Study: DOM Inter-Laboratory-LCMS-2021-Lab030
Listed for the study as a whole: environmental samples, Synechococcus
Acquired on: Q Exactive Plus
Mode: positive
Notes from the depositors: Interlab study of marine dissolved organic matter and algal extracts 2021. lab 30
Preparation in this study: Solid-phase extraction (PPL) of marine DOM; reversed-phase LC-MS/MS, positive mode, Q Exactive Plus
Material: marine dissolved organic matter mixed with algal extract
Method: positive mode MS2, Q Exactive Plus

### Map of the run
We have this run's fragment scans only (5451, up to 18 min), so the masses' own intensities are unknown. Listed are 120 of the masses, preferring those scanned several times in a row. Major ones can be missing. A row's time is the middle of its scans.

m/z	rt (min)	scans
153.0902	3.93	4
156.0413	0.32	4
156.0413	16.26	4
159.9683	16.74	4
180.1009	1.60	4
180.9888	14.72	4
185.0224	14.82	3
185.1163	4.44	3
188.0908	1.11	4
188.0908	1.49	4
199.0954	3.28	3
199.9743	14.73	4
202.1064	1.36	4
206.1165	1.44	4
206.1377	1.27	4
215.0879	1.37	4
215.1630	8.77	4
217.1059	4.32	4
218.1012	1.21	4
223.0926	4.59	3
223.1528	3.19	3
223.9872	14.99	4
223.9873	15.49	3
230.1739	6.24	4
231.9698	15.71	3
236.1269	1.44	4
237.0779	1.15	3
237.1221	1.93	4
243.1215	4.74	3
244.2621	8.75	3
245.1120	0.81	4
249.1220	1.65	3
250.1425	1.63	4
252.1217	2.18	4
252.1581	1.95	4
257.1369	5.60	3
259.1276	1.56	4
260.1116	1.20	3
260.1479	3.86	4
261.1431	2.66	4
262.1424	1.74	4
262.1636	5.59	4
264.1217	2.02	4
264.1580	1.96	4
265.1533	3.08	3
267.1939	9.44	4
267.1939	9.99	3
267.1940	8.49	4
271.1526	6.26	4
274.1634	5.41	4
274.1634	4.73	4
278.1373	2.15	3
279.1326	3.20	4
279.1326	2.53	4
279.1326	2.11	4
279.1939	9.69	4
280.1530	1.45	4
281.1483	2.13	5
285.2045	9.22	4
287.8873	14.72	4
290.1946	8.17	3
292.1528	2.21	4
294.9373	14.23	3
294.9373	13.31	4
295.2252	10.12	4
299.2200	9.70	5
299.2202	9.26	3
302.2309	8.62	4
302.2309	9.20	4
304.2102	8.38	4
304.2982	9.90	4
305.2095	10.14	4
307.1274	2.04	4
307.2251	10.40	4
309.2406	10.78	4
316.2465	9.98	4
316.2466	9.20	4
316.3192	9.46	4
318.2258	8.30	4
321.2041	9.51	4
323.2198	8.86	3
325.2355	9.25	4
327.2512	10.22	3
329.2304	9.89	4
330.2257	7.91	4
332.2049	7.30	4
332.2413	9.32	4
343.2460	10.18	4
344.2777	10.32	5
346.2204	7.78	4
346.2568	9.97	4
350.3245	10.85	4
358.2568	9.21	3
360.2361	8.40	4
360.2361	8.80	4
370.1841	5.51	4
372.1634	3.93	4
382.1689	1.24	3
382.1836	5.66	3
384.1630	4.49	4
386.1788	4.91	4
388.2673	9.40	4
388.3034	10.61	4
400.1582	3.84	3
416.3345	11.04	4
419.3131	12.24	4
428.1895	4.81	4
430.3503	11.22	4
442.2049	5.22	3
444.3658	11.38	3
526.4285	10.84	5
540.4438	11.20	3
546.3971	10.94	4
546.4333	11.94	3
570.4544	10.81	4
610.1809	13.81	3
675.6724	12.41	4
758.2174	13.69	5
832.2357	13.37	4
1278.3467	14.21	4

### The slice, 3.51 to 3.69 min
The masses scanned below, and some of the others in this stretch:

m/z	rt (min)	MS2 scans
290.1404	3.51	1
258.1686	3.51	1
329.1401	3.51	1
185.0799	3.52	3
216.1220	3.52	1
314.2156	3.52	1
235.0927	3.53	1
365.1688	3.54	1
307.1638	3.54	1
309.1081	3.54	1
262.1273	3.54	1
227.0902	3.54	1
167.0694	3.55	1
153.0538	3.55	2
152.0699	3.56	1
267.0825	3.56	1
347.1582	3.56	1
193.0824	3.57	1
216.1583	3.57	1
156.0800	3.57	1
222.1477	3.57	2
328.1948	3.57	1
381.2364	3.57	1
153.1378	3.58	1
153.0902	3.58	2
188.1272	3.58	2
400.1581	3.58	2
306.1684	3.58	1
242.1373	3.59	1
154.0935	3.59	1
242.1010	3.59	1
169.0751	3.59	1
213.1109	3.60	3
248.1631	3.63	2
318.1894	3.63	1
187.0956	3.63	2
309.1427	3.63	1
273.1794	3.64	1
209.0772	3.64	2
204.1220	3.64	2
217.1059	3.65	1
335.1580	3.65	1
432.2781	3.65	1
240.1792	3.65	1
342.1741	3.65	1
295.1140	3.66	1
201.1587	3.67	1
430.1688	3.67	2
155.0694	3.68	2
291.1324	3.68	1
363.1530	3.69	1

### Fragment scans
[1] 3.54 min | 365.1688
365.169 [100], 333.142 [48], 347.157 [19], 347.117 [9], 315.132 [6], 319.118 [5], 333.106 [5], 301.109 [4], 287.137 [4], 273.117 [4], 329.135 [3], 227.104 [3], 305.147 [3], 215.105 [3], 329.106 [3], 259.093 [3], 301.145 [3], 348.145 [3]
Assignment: Composition C18H25N2O6+; not identified further. This scan alone may not settle the call.
Annotated peaks:
  365.169: C18H25N2O6+ (precursor)
  347.157: C18H23N2O5+ loss of H2O
  333.142: C17H21N2O5+ loss of CH4O
  315.132: C17H19N2O4+
  287.137: C16H19N2O3+ loss of C2H6O3
  215.105: C14H15O2+

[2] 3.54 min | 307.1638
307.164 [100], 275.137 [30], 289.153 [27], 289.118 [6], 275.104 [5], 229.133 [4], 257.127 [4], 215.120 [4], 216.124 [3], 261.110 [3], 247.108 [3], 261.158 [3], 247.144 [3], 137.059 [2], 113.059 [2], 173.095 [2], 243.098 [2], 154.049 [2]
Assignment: C16H23N2O4+; most likely C16H22N2O4 as [M+H]+. No structure assigned.
Annotated peaks:
  307.164: C16H23N2O4+ (precursor)
  289.153: C16H21N2O3+ loss of H2O
  275.137: C15H19N2O3+ loss of CH4O
  261.158: C15H21N2O2+ loss of CH2O2
  261.110: C15H17O4+ loss of CH6N2
  257.127: C15H17N2O2+
  216.124: C13H16N2O+•
  173.095: C12H13O+
  154.049: C7H8NO3+
  137.059: C8H9O2+
  113.059: C6H9O2+

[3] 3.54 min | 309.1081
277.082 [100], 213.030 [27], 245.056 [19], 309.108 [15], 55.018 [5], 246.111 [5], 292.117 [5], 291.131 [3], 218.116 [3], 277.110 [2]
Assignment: Losses from the precursor: CH4O to 277.082. Ranked ion formulas (unconfirmed): C12H22O7P+, score 0.60; C17H18NaO4+, score 0.23. Top candidate: [M+H]+ of C12H21O7P. Assuming C12H22O7P+: fragments: 277.082 C11H18O6P+, 245.056 C10H14O5P+, 213.030 C9H10O4P+, 55.018 C3H3O+. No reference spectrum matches.

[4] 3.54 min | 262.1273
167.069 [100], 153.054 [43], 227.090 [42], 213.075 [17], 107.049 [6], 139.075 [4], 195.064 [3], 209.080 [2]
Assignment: C11H20NO6+; most likely C11H16O6 as [M+NH4]+. No structure assigned.
Annotated peaks:
  227.090: C11H15O5+ loss of H2O + NH3
  213.075: C10H13O5+
  167.069: C9H11O3+
  153.054: C8H9O3+
  139.075: C8H11O2+
  107.049: C7H7O+

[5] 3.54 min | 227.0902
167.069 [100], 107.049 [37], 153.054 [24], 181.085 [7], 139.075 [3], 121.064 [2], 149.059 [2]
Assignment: Appears at about the same time as scan 4, and the two masses fit one molecule, C11H16O6, as [M+NH4]+ there and [M+H-H2O]+ here. So this ion is probably C11H15O5+.
Annotated peaks:
  181.085: C10H13O3+ loss of CH2O2
  167.069: C9H11O3+ loss of C2H4O2
  153.054: C8H9O3+ loss of C3H6O2
  107.049: C7H7O+

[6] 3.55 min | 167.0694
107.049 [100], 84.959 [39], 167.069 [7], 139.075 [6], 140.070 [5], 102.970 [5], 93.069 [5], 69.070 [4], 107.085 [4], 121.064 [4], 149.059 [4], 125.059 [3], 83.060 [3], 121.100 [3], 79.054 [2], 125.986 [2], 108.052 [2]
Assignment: Composition C9H11O3+; not identified further.
Annotated peaks:
  167.069: C9H11O3+ (precursor)
  139.075: C8H11O2+ loss of CO
  107.049: C7H7O+ loss of C2H4O2
  93.069: C7H9+ loss of C2H2O3
  69.070: C5H9+ loss of C4H2O3

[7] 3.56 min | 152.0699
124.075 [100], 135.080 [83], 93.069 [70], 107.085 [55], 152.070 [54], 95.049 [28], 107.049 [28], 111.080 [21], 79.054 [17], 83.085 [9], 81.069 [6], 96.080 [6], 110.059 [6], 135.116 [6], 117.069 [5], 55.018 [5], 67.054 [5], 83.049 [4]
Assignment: Composition C8H10NO2+; not identified further.
Annotated peaks:
  152.070: C8H10NO2+ (precursor)
  124.075: C7H10NO+ loss of CO
  110.059: C6H8NO+ loss of C2H2O
  107.049: C7H7O+ loss of CH3NO
  96.080: C6H10N+ loss of C2O2
  95.049: C6H7O+ loss of C2H3NO
  93.069: C7H9+ loss of CHNO2
  83.049: C5H7O+ loss of C3H3NO
  81.069: C6H9+ loss of C2HNO2
  79.054: C6H7+ loss of C2H3NO2
  67.054: C5H7+ loss of C3H3NO2
  55.018: C3H3O+ loss of C5H7NO

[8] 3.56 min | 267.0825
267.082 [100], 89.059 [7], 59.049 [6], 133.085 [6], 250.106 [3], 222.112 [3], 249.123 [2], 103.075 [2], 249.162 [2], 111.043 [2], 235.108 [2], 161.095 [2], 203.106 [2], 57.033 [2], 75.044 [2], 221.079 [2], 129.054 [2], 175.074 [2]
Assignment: Comes out with scan 4, and the two masses fit one molecule, C11H16O6, as [M+NH4]+ there and [M+Na]+ here. The ion is then C11H16NaO6+.
Annotated peaks:
  267.082: C11H16NaO6+ (precursor)
  175.074: C11H11O2+
  133.085: C6H13O3+
  129.054: C6H9O3+
  111.043: C6H7O2+
  103.075: C5H11O2+
  89.059: C4H9O2+
  75.044: C3H7O2+
  59.049: C3H7O+
  57.033: C3H5O+

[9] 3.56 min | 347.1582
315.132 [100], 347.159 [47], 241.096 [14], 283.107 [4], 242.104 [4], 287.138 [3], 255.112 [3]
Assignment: Composition C18H23N2O5+; not identified further.
Annotated peaks:
  347.159: C18H23N2O5+ (precursor)
  315.132: C17H19N2O4+ loss of CH4O
  283.107: C16H15N2O3+
  241.096: C14H13N2O2+

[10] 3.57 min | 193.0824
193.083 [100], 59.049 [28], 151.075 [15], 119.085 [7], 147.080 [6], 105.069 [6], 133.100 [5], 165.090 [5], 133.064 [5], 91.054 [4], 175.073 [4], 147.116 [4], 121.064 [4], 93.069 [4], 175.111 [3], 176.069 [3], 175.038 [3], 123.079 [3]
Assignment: C9H14NaO3+; most likely C9H14O3 as [M+Na]+. No structure assigned. Another ion of the same compound would help confirm this.
Annotated peaks:
  193.083: C9H14NaO3+ (precursor)
  175.073: C9H12NaO2+ loss of H2O
  151.075: C9H11O2+
  133.064: C9H9O+
  123.079: C8H11O+ loss of CH3NaO2
  121.064: C8H9O+
  119.085: C9H11+
  105.069: C8H9+
  93.069: C7H9+
  91.054: C7H7+
  59.049: C3H7O+

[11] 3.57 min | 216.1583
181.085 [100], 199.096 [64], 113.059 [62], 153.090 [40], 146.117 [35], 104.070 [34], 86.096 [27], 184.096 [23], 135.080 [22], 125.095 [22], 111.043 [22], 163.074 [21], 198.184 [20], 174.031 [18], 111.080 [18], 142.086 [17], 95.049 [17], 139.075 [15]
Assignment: C11H22NO3+; most likely C11H21NO3 as [M+H]+. No structure assigned.
Annotated peaks:
  153.090: C9H13O2+
  146.117: C7H16NO2+ loss of C4H6O
  142.086: C7H12NO2+ loss of C4H10O
  139.075: C8H11O2+
  135.080: C9H11O+
  125.095: C8H13O+ loss of C3H9NO2
  113.059: C6H9O2+
  111.080: C7H11O+
  111.043: C6H7O2+
  104.070: C4H10NO2+
  95.049: C6H7O+
  86.096: C5H12N+

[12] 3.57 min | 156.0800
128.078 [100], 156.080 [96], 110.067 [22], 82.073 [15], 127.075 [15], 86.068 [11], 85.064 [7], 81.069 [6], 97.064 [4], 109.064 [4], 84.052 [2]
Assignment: No confident formula. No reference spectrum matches.

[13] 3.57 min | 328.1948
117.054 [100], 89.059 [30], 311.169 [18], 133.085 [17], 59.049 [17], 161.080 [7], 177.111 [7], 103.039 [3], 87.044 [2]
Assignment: C13H30NO8+; most likely C13H26O8 as [M+NH4]+. No structure assigned.
Annotated peaks:
  311.169: C13H27O8+ loss of NH3
  177.111: C8H17O4+
  161.080: C7H13O4+
  133.085: C6H13O3+
  117.054: C5H9O3+
  89.059: C4H9O2+
  59.049: C3H7O+
Candidates for C13H26O8 [M+NH4]+, with the chance of each:
  O=COCCOCCOCCOCCOCCOCCO: 45%
  COC(=O)COCCOCCOCCOCCOCCO: 11%
  something else: 44%

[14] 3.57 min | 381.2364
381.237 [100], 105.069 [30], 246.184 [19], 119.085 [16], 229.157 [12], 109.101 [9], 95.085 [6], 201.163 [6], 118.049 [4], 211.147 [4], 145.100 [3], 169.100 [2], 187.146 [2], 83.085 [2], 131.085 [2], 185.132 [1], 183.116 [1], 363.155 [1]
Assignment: Ranked ion formulas (unconfirmed): C20H33N2O5+, score 0.60. Top candidate: [M+H]+ of C20H32N2O5. Assuming C20H33N2O5+: assigned ions: 246.184 C16H24NO+, 229.157 C16H21O+, 201.163 C15H21+, 187.146 C14H19+, 185.132 C14H17+, 183.116 C14H15+, 169.100 C13H13+, 145.100 C11H13+, 131.085 C10H11+, 119.085 C9H11+, 118.049 C4H8NO3+, 109.101 C8H13+, 105.069 C8H9+, 95.085 C7H11+, 83.085 C6H11+. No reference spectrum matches.

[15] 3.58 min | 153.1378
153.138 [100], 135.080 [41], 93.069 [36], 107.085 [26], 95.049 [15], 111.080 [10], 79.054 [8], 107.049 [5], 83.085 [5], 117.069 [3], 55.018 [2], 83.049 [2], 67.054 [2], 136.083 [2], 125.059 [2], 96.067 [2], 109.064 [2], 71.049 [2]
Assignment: Best ion formula, uncertain: C9H17N2+.
Annotated peaks:
  153.138: C9H17N2+ (precursor)
  107.085: C8H11+ loss of CH6N2
  93.069: C7H9+ loss of C2H8N2
  83.085: C6H11+ loss of C3H6N2
  79.054: C6H7+ loss of C3H10N2
  67.054: C5H7+ loss of C4H10N2

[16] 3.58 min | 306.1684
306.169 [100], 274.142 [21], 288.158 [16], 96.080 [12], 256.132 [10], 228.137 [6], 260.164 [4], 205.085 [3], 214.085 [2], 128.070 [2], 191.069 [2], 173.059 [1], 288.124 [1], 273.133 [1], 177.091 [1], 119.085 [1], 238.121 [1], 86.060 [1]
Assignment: C17H24NO4+; most likely C17H23NO4 as [M+H]+. No structure assigned.
Annotated peaks:
  306.169: C17H24NO4+ (precursor)
  288.158: C17H22NO3+ loss of H2O
  274.142: C16H20NO3+ loss of CH4O
  260.164: C16H22NO2+ loss of CH2O2
  256.132: C16H18NO2+
  238.121: C16H16NO+
  228.137: C15H18NO+ loss of C2H6O3
  205.085: C12H13O3+
  191.069: C11H11O3+
  177.091: C11H13O2+
  173.059: C11H9O2+
  128.070: C6H10NO2+
  119.085: C9H11+
  96.080: C6H10N+

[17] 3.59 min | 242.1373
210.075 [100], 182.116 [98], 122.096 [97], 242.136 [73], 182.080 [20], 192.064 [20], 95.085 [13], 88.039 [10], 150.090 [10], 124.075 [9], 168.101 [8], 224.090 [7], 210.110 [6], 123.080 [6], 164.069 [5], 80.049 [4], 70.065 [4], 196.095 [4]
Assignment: C12H20NO4+; most likely C12H19NO4 as [M+H]+. No structure assigned.
Annotated peaks:
  242.136: C12H20NO4+ (precursor)
  210.110: C11H16NO3+ loss of CH4O
  196.095: C10H14NO3+ loss of C2H6O
  182.116: C10H16NO2+ loss of C2H4O2
  182.080: C9H12NO3+ loss of C3H8O
  168.101: C9H14NO2+ loss of C3H6O2
  150.090: C9H12NO+ loss of C3H8O3
  124.075: C7H10NO+
  123.080: C8H11O+
  122.096: C8H12N+
  95.085: C7H11+
  88.039: C3H6NO2+
  80.049: C5H6N+
  70.065: C4H8N+

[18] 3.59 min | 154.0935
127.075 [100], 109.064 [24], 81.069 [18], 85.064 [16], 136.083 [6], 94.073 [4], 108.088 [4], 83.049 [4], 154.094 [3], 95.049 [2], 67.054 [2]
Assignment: Composition C9H13O2+; not identified further. The selected precursor is its M+1 isotope peak.

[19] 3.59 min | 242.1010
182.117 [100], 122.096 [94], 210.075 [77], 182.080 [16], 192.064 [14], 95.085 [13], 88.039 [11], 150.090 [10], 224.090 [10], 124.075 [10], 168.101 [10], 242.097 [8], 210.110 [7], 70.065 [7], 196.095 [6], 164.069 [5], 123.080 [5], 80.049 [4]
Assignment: Composition C11H16NO5+; not identified further.
Annotated peaks:
  224.090: C11H14NO4+ loss of H2O
  210.075: C10H12NO4+ loss of CH4O
  196.095: C10H14NO3+ loss of CH2O2
  192.064: C10H10NO3+
  182.080: C9H12NO3+ loss of C2H4O2
  168.101: C9H14NO2+ loss of C2H2O3
  164.069: C9H10NO2+ loss of C2H6O3
  150.090: C9H12NO+ loss of C2H4O4
  124.075: C7H10NO+
  123.080: C8H11O+
  122.096: C8H12N+
  95.085: C7H11+
  88.039: C3H6NO2+
  80.049: C5H6N+
  70.065: C4H8N+

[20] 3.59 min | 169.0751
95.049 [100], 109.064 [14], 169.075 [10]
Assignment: No confident formula. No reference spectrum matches.

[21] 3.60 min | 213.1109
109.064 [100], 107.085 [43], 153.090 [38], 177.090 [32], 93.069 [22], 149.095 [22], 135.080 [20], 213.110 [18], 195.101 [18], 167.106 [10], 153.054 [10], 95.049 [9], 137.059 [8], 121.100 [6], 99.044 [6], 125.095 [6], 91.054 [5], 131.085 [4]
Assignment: Composition C11H17O4+; not identified further.
Annotated peaks:
  213.110: C11H17O4+ (precursor)
  195.101: C11H15O3+ loss of H2O
  177.090: C11H13O2+ loss of 2 H2O
  167.106: C10H15O2+ loss of CH2O2
  153.090: C9H13O2+ loss of C2H4O2
  153.054: C8H9O3+ loss of C3H8O
  149.095: C10H13O+ loss of CH2O2 + H2O
  137.059: C8H9O2+ loss of C3H8O2
  135.080: C9H11O+ loss of C2H6O3
  125.095: C8H13O+ loss of C3H4O3
  109.064: C7H9O+
  107.085: C8H11+
  99.044: C5H7O2+
  95.049: C6H7O+
  93.069: C7H9+
  91.054: C7H7+

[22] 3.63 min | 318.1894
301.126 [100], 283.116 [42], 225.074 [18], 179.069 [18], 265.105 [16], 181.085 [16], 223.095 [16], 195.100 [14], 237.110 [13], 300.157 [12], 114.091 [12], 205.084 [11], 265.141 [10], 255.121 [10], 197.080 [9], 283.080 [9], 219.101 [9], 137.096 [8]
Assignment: Best ion formula, uncertain: C15H28NO6+. Another ion of the same compound would help confirm this.

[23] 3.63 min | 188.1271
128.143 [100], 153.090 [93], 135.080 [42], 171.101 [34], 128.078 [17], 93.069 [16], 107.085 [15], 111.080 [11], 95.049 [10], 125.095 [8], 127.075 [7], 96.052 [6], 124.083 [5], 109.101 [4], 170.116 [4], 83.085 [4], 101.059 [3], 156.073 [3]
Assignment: Composition C9H18NO3+; not identified further.
Annotated peaks:
  171.101: C9H15O3+ loss of NH3
  170.116: C9H16NO2+ loss of H2O
  153.090: C9H13O2+ loss of H2O + NH3
  135.080: C9H11O+ loss of 2 H2O + NH3
  127.075: C7H11O2+ loss of C2H7NO
  125.095: C8H13O+ loss of CH5NO2
  111.080: C7H11O+ loss of C2H7NO2
  109.101: C8H13+ loss of CH5NO3
  107.085: C8H11+
  95.049: C6H7O+
  93.069: C7H9+
  83.085: C6H11+

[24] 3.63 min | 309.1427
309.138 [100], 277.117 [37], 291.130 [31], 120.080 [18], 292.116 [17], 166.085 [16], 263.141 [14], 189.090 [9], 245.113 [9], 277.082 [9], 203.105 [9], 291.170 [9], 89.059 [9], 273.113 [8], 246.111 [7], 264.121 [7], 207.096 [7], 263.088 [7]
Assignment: Losses from the precursor: NH3 to 292.116, CH4O to 277.117, CH3NO to 264.121. By mass alone: 166.085 C9H12NO2+, 120.080 C8H10N+, 89.059 C4H9O2+. Possible markers: 120.080 (phenylalanine immonium), 89.059 (polyethylene glycol unit). No confident formula. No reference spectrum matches.

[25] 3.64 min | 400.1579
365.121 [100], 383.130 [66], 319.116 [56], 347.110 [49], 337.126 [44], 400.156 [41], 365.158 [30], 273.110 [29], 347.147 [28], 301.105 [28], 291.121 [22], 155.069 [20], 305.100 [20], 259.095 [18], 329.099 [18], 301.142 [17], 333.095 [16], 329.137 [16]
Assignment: C18H26NO9+; most likely C18H22O9 as [M+NH4]+. No structure assigned.
Annotated peaks:
  400.156: C18H26NO9+ (precursor)
  365.121: C18H21O8+ loss of H2O + NH3
  347.110: C18H19O7+ loss of 2 H2O + NH3
  337.126: C17H21O7+ loss of CH5NO2
  333.095: C17H17O7+
  329.099: C18H17O6+
  319.116: C17H19O6+
  305.100: C16H17O6+
  301.105: C17H17O5+
  291.121: C16H19O5+
  273.110: C16H17O4+
  259.095: C15H15O4+
  155.069: C8H11O3+

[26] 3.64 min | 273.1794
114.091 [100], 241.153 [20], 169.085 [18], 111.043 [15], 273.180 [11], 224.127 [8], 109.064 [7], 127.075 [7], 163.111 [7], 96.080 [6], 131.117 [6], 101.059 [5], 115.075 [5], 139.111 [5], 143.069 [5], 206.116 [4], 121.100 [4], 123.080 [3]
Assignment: C13H25N2O4+; most likely C13H24N2O4 as [M+H]+. No structure assigned.
Annotated peaks:
  273.180: C13H25N2O4+ (precursor)
  241.153: C12H21N2O3+ loss of CH4O
  224.127: C12H18NO3+
  206.116: C12H16NO2+
  169.085: C9H13O3+
  163.111: C11H15O+
  143.069: C7H11O3+
  139.111: C9H15O+
  131.117: C6H15N2O+
  127.075: C7H11O2+
  115.075: C6H11O2+
  114.091: C6H12NO+
  111.043: C6H7O2+
  109.064: C7H9O+
  101.059: C5H9O2+
  96.080: C6H10N+
Candidates for C13H24N2O4 [M+H]+, with the chance of each:
  NC(=O)CCCCCNC(=O)CCCCCC(=O)O (in silico): 7%
  COC(=O)CCCCC(=O)NCCCCCC(N)=O (in silico): 5%
  something else: 88%

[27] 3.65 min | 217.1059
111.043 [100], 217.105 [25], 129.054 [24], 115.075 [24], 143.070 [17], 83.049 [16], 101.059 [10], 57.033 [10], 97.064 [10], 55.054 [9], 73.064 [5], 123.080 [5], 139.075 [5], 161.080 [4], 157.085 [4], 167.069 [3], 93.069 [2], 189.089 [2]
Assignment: Composition C10H17O5+; not identified further.
Annotated peaks:
  217.105: C10H17O5+ (precursor)
  161.080: C7H13O4+ loss of C3H4O
  157.085: C8H13O3+ loss of C2H4O2
  143.070: C7H11O3+ loss of C3H6O2
  139.075: C8H11O2+ loss of C2H6O3
  129.054: C6H9O3+ loss of C4H8O2
  123.080: C8H11O+ loss of C2H6O4
  115.075: C6H11O2+
  111.043: C6H7O2+
  101.059: C5H9O2+
  97.064: C6H9O+
  83.049: C5H7O+
  73.064: C4H9O+
  57.033: C3H5O+
  55.054: C4H7+

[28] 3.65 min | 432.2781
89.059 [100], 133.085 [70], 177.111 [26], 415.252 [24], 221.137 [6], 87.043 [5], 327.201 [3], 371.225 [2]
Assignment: Likely Nonaethylene glycol, OCCOCCOCCOCCOCCOCCOCCOCCOCCO (C18H38O10, [M+NH4]+). Likely class: Organooxygen compounds.
Annotated peaks:
  415.252: C18H39O10+ loss of NH3
  221.137: C10H21O5+
  177.111: C8H17O4+
  133.085: C6H13O3+
  89.059: C4H9O2+
  87.043: C4H7O2+
Candidates for C18H38O10 [M+NH4]+, with the chance of each:
  Nonaethylene glycol, OCCOCCOCCOCCOCCOCCOCCOCCOCCO: 88%
  something else: 12%

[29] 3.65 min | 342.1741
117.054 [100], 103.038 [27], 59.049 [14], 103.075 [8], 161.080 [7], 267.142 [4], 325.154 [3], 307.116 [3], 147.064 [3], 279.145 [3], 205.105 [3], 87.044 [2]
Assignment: Tentatively COC(=O)COCCOCCOCCOCCOCC(=O)O (C13H24O9, [M+NH4]+). Likely class: Carboxylic acids and derivatives.
Annotated peaks:
  161.080: C7H13O4+
  117.054: C5H9O3+
  103.075: C5H11O2+
  103.038: C4H7O3+
  59.049: C3H7O+
Candidates for C13H24O9 [M+NH4]+, with the chance of each:
  COC(=O)COCCOCCOCCOCCOCC(=O)O: 59%
  something else: 41%

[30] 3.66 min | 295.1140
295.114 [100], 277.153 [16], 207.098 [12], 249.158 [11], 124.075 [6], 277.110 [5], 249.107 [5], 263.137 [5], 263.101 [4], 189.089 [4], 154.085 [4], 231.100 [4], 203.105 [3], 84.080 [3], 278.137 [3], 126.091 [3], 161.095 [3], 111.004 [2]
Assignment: By mass alone: 154.085 C8H12NO2+, 126.091 C7H12NO+, 124.075 C7H10NO+, 84.080 C5H10N+. Possible markers: 84.080 (lysine or pipecolate immonium). No confident formula. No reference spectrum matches.

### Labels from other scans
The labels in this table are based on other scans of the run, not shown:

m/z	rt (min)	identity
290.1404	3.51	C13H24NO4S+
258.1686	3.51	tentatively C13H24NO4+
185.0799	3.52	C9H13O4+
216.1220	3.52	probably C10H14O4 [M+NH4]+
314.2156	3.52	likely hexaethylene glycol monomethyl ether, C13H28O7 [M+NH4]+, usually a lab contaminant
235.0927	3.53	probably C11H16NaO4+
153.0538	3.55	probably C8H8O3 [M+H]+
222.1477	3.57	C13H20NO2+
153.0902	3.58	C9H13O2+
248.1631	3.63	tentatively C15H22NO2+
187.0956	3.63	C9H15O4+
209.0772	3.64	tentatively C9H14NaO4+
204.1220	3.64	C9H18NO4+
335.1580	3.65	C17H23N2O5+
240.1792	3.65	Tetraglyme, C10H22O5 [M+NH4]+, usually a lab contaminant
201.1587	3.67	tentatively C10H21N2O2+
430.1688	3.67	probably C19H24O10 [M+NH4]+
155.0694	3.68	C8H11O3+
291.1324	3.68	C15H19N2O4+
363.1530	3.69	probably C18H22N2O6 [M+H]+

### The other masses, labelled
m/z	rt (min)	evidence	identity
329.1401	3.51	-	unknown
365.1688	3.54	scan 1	probably C18H25N2O6+
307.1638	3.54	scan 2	probably C16H22N2O4 [M+H]+
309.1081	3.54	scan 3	unknown
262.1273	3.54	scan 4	probably C11H16O6 [M+NH4]+
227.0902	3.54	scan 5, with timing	probably [M+H-H2O]+ of the molecule that gives 262.1273 (C11H16O6)
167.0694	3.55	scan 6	C9H11O3+
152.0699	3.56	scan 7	C8H10NO2+
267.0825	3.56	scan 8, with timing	probably [M+Na]+ of the molecule that gives 262.1273 (C11H16O6)
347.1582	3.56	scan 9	C18H23N2O5+
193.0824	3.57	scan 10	probably C9H14O3 [M+Na]+
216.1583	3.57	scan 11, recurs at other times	probably C11H21NO3 [M+H]+ (perhaps background, or a peak's tail)
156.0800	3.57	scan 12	unknown
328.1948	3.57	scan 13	probably C13H26O8 [M+NH4]+, in a PEG-type series, so probably a contaminant
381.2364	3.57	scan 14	unknown
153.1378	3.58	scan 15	tentatively C9H17N2+
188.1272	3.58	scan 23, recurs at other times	C9H18NO3+ (perhaps background, or a peak's tail)
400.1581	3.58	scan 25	probably C18H22O9 [M+NH4]+
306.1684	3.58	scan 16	probably C17H23NO4 [M+H]+
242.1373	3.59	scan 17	probably C12H19NO4 [M+H]+
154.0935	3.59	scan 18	perhaps an isotope peak of C9H13O2+
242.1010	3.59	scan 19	C11H16NO5+
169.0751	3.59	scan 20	unknown
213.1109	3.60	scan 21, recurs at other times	C11H17O4+ (perhaps background, or a peak's tail)
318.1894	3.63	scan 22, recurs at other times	tentatively C15H28NO6+ (perhaps background, or a peak's tail)
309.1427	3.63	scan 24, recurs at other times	unknown (perhaps background, or a peak's tail)
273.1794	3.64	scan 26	probably C13H24N2O4 [M+H]+
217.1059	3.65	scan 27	C10H17O5+
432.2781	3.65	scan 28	likely Nonaethylene glycol, C18H38O10 [M+NH4]+, usually a lab contaminant
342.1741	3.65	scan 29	tentatively COC(=O)COCCOCCOCCOCCOCC(=O)O, C13H24O9 [M+NH4]+, usually a lab contaminant
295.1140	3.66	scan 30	unknown

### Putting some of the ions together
- At 3.54 min, 3 masses probably come from one molecule, C11H16O6: 262.1273 [M+NH4]+, 267.0825 [M+Na]+ and 227.0902 [M+H-H2O]+.